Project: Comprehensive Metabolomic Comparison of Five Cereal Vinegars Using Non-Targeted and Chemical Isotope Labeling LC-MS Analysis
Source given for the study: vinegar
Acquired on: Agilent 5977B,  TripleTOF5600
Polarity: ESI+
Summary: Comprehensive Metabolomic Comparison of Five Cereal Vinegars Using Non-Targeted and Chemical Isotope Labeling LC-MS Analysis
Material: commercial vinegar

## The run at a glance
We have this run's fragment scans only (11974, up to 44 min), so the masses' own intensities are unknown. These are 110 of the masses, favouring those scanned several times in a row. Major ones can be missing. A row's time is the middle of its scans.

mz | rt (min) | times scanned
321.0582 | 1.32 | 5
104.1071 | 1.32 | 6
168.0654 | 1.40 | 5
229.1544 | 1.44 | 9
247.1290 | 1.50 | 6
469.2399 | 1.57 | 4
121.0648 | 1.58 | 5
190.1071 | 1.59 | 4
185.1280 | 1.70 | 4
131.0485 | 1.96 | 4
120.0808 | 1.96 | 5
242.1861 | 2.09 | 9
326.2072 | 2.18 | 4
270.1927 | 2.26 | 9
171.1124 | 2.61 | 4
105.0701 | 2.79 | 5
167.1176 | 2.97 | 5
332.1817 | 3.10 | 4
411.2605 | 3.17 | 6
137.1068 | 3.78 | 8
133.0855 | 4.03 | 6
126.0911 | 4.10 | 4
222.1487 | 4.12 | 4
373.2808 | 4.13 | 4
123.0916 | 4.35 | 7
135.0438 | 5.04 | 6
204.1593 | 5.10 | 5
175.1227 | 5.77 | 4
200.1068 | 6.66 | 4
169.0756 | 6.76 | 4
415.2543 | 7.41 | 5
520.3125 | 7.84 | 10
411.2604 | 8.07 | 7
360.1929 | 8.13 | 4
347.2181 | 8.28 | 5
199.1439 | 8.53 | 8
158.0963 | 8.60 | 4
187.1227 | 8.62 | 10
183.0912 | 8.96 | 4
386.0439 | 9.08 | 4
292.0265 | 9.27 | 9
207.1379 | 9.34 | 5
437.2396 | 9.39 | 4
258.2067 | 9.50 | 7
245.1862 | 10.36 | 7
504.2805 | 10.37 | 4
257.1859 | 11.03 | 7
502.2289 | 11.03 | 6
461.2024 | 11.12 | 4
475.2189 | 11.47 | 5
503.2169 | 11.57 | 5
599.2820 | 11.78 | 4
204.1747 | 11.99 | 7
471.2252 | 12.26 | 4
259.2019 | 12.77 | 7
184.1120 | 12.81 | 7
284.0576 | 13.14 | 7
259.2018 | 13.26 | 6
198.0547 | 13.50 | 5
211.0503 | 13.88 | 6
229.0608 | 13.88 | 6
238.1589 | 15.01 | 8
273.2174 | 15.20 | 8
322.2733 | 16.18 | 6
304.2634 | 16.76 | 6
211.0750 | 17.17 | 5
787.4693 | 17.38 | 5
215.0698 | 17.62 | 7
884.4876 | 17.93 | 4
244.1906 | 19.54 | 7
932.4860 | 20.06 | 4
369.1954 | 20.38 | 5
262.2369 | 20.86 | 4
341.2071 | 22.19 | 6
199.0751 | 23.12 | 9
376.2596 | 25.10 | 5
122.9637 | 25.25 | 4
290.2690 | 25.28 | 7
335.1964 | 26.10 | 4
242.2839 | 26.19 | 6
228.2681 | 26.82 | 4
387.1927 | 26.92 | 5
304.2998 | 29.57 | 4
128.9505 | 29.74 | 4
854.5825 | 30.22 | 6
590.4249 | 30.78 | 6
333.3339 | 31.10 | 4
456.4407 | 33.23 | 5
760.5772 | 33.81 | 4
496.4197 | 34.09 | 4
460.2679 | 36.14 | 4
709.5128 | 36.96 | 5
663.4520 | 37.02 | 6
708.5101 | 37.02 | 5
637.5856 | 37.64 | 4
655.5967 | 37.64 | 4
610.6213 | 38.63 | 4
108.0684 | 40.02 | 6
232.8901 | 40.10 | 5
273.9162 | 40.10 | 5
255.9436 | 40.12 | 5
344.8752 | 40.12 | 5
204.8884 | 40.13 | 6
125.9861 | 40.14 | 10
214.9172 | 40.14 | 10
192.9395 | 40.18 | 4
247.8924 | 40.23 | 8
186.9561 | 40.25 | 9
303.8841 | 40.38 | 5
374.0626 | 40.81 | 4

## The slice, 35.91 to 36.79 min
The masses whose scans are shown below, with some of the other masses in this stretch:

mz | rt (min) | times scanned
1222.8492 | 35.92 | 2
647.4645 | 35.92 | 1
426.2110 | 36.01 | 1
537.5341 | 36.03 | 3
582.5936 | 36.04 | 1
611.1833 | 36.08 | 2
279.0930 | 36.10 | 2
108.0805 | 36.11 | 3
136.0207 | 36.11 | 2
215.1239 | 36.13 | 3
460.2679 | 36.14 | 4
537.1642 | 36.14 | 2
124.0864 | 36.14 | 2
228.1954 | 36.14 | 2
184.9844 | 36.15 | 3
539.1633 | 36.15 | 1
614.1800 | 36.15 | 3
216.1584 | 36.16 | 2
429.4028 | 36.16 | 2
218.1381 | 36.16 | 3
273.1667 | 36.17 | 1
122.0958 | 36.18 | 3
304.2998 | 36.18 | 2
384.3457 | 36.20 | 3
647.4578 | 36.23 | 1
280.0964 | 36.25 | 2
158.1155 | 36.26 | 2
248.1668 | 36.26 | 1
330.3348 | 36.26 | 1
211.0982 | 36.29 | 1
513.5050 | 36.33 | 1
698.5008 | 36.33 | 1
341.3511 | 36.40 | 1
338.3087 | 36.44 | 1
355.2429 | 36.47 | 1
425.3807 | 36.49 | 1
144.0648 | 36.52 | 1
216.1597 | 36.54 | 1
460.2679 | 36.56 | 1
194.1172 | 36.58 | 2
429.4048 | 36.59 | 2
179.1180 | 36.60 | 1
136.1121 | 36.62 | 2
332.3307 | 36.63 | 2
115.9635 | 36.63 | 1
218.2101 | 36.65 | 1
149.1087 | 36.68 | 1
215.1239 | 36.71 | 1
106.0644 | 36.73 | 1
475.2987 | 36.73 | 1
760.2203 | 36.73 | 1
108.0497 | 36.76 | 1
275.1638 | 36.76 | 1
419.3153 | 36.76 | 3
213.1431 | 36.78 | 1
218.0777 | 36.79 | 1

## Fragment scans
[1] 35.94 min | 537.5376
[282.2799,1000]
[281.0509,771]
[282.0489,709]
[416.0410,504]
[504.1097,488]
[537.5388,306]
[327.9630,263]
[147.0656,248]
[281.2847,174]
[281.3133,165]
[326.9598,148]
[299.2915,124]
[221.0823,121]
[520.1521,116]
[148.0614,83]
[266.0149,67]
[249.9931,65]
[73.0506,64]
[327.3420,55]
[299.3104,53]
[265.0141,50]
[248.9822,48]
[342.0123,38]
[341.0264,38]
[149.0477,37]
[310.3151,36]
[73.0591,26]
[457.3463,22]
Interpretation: Likely formula C34H68N2O2 ([M+H]+, ion C34H69N2O2+).

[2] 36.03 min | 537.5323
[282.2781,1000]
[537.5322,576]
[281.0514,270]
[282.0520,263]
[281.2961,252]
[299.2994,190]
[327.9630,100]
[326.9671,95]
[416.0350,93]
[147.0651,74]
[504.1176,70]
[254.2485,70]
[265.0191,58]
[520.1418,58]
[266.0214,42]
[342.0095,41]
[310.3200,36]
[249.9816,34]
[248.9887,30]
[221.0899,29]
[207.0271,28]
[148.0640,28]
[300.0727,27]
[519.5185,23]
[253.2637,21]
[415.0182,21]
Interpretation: Likely formula C34H68N2O2 ([M+H]+, ion C34H69N2O2+).
Peak assignments:
  537.5322: precursor
  282.2781: C18H36NO+
  281.2961: C18H37N2+
  254.2485: C16H32NO+
Chance of each structure for C34H68N2O2 [M+H]+:
  N-[2-(hexadecanoylamino)ethyl]hexadecanamide, CCCCCCCCCCCCCCCC(=O)NCCNC(=O)CCCCCCCCCCCCCCC: 38%
  2-hexyl-N-[2-(2-hexyldecanoylamino)ethyl]decanamide, CCCCCCCCC(CCCCCC)C(=O)NCCNC(=O)C(CCCCCC)CCCCCCCC: 8%
  something else: 54%

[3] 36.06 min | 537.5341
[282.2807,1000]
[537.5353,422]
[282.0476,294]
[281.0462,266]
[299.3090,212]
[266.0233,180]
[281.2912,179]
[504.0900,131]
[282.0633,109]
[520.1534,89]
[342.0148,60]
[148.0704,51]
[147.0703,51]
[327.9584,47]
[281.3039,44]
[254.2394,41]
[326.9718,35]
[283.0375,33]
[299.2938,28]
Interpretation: Likely formula C34H68N2O2 ([M+H]+, ion C34H69N2O2+).

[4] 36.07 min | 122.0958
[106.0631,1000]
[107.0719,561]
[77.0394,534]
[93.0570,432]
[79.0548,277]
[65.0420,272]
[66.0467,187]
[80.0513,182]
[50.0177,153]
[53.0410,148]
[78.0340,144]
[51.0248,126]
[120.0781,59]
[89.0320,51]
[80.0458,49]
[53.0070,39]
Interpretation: Likely formula C8H11N ([M+H]+, ion C8H12N+).

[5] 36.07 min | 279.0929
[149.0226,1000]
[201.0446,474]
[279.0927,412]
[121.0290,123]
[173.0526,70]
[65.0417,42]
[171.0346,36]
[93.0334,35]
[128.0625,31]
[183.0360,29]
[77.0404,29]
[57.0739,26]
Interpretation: Ion formula C18H16OP+; adduct and structure open. Some main peaks are unassigned, so the spectrum may be mixed.

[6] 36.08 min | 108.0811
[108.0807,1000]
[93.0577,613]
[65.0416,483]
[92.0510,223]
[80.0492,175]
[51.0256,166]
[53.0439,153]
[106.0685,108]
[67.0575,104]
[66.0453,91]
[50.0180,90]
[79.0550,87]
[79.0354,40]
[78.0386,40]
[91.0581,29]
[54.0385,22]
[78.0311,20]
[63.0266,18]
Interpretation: Precursor loses C2H4 to 80.0492. Fragments with one fitting formula: 80.0492 C5H6N+, 79.0550 C6H7+.

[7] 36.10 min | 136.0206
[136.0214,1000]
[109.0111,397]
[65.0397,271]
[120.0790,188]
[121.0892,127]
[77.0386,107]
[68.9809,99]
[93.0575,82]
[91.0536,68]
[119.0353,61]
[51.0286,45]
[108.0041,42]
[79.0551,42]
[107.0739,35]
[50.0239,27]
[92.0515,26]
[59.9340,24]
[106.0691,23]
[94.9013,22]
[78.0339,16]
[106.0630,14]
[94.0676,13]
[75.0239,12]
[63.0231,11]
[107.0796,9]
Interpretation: Ion formula C7H6NS+; adduct and structure open.
Peak assignments:
  136.0214: precursor
  109.0111: C6H5S+ (HCN lost)
  108.0041: C6H4S+•
  77.0386: C6H5+ (CHNS lost)
  65.0397: C5H5+ (C2HNS lost)

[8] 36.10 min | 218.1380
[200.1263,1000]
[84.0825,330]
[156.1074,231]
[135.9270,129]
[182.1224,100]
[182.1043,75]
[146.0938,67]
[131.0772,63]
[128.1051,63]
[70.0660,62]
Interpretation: Best ion formula, uncertain: C10H20NO4+. The call may need more than this one scan.

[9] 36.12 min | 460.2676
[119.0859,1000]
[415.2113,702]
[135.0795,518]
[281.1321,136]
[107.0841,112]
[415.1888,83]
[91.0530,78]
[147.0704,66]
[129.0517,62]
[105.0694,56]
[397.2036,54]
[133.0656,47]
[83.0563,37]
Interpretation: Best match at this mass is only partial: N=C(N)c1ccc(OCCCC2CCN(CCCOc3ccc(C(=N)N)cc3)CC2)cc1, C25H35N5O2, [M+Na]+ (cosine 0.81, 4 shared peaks). Precursor loses C2H7N to 415.2113. Fragments with one fitting formula: 119.0859 C9H11+, 105.0694 C8H9+.

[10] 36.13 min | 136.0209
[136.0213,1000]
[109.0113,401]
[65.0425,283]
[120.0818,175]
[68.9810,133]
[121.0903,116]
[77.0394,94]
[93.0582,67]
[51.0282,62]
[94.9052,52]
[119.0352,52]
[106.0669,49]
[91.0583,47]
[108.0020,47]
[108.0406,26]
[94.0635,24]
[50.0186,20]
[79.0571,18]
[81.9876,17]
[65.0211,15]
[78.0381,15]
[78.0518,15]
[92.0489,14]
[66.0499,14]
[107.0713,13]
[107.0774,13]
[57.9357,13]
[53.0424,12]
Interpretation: Ion formula C7H6NS+; adduct and structure open. A better scan would help confirm this.

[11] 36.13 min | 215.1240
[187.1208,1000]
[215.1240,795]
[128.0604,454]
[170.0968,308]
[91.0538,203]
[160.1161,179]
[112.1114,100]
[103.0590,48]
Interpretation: Not annotated.

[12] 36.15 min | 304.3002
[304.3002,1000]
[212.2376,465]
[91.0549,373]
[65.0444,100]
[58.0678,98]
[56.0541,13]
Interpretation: Ion formula C21H38N+; adduct and structure open. Likely class: Benzene and substituted derivatives.
Peak assignments:
  304.3002: precursor
  212.2376: C14H30N+ (C7H8 lost)
  91.0549: C7H7+

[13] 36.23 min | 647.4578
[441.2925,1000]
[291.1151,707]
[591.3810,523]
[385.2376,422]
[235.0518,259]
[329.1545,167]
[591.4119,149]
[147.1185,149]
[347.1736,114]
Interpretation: Tentatively Irgafos 168, CC(C)(C)c1ccc(OP(Oc2ccc(C(C)(C)C)cc2C(C)(C)C)Oc2ccc(C(C)(C)C)cc2C(C)(C)C)c(C(C)(C)C)c1 (C42H63O3P, [M+H]+).
Peak assignments:
  291.1151: C16H20O3P+
  235.0518: C12H12O3P+
Chance of each structure for C42H63O3P [M+H]+:
  Irgafos 168, CC(C)(C)c1ccc(OP(Oc2ccc(C(C)(C)C)cc2C(C)(C)C)Oc2ccc(C(C)(C)C)cc2C(C)(C)C)c(C(C)(C)C)c1: 53%
  something else: 47%

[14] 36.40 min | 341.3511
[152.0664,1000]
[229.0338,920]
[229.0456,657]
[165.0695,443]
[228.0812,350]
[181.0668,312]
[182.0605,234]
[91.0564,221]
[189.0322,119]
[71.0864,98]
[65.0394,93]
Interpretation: Fragments with one fitting formula: 71.0864 C5H11+, 65.0394 C5H5+.

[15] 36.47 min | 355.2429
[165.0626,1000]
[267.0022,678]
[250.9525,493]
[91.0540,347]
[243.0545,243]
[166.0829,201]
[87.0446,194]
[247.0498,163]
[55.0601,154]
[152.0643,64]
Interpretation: Fragments with one fitting formula: 91.0540 C7H7+, 87.0446 C4H7O2+. Commonly read as 91.0540 (benzyl or tropylium), though other structures fit.

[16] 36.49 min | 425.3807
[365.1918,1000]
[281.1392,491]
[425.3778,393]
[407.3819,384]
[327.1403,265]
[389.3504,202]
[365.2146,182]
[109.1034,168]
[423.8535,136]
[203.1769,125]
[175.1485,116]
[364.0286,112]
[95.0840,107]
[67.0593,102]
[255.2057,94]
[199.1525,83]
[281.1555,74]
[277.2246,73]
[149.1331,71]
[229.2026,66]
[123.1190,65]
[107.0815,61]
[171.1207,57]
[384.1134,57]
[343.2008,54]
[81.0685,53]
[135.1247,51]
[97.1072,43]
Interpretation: Fragments with one fitting formula: 149.1331 C11H17+, 107.0815 C3H11N2O2+.

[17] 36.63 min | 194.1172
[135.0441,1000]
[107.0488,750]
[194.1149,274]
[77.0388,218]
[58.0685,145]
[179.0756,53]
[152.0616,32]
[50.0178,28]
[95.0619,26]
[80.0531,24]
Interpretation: Ion formula C11H16NO2+; adduct and structure open.
Peak assignments:
  135.0441: C8H7O2+ (C3H9N lost)
  107.0488: C7H7O+ (C4H9NO lost)
  77.0388: C6H5+

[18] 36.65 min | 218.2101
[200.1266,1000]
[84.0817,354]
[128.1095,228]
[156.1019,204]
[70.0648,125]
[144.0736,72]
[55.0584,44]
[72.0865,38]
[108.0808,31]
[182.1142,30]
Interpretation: Unassigned.

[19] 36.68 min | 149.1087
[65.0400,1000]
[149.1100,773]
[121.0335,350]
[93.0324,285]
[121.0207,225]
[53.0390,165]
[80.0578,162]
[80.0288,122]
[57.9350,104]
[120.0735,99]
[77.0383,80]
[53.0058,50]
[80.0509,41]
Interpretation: Fragments with one fitting formula: 77.0383 C6H5+, 53.0390 C4H5+.

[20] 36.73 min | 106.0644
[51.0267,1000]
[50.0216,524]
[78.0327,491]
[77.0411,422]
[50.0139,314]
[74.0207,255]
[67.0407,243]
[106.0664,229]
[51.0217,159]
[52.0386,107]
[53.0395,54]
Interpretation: Precursor loses C2H4 to 78.0327. Fragments with one fitting formula: 53.0395 C4H5+.

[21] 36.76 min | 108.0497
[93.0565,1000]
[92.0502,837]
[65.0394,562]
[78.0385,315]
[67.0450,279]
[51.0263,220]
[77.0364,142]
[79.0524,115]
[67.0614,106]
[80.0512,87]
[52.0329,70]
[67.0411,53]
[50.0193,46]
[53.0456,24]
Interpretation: Precursor loses CH2O to 78.0385.

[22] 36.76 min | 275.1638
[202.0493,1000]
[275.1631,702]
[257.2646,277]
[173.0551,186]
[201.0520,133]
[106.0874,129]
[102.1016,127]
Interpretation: Fragments with one fitting formula: 102.1016 C4H12N3+.

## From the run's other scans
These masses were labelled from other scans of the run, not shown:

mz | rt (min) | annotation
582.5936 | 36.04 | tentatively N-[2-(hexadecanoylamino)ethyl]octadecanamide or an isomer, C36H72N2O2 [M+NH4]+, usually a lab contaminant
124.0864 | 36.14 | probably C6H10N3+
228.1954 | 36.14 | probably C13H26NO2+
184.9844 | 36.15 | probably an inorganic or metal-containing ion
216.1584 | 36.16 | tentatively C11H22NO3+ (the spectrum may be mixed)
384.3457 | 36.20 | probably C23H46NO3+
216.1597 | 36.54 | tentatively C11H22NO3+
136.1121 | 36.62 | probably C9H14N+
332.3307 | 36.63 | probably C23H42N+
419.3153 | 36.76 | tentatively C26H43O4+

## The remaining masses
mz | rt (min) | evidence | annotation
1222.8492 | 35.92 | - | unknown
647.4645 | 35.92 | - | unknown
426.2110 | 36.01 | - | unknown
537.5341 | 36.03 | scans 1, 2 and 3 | probably C34H68N2O2 [M+H]+
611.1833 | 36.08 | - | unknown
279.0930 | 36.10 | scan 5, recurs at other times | probably C18H16OP+ (the spectrum may be mixed) (perhaps background, or a peak's tail)
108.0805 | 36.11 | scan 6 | unknown
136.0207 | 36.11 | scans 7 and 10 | C7H6NS+
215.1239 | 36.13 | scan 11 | unknown
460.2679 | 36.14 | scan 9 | unknown
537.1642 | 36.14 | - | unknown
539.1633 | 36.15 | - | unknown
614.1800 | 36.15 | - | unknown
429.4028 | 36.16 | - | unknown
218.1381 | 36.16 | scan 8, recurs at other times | tentatively C10H20NO4+ (perhaps background, or a peak's tail)
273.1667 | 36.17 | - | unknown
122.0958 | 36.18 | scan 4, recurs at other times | probably C8H11N [M+H]+ (perhaps background, or a peak's tail)
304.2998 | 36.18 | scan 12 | C21H38N+
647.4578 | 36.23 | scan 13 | tentatively Irgafos 168, C42H63O3P [M+H]+, usually a lab contaminant
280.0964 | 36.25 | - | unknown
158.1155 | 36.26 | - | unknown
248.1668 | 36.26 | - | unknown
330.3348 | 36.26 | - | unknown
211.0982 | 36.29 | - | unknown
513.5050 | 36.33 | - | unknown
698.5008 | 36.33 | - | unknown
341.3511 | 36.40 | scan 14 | unknown
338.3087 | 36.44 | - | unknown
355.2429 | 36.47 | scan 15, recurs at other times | unknown (perhaps background, or a peak's tail)
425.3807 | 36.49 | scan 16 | unknown
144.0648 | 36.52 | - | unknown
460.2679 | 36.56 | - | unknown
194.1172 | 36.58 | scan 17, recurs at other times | C11H16NO2+ (perhaps background, or a peak's tail)
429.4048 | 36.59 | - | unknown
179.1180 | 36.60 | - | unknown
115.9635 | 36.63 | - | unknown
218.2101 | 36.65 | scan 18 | unknown
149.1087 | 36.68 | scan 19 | unknown
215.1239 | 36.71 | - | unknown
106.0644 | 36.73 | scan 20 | unknown
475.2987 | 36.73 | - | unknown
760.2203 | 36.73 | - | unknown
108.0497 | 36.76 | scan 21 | unknown
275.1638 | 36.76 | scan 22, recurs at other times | unknown (perhaps background, or a peak's tail)
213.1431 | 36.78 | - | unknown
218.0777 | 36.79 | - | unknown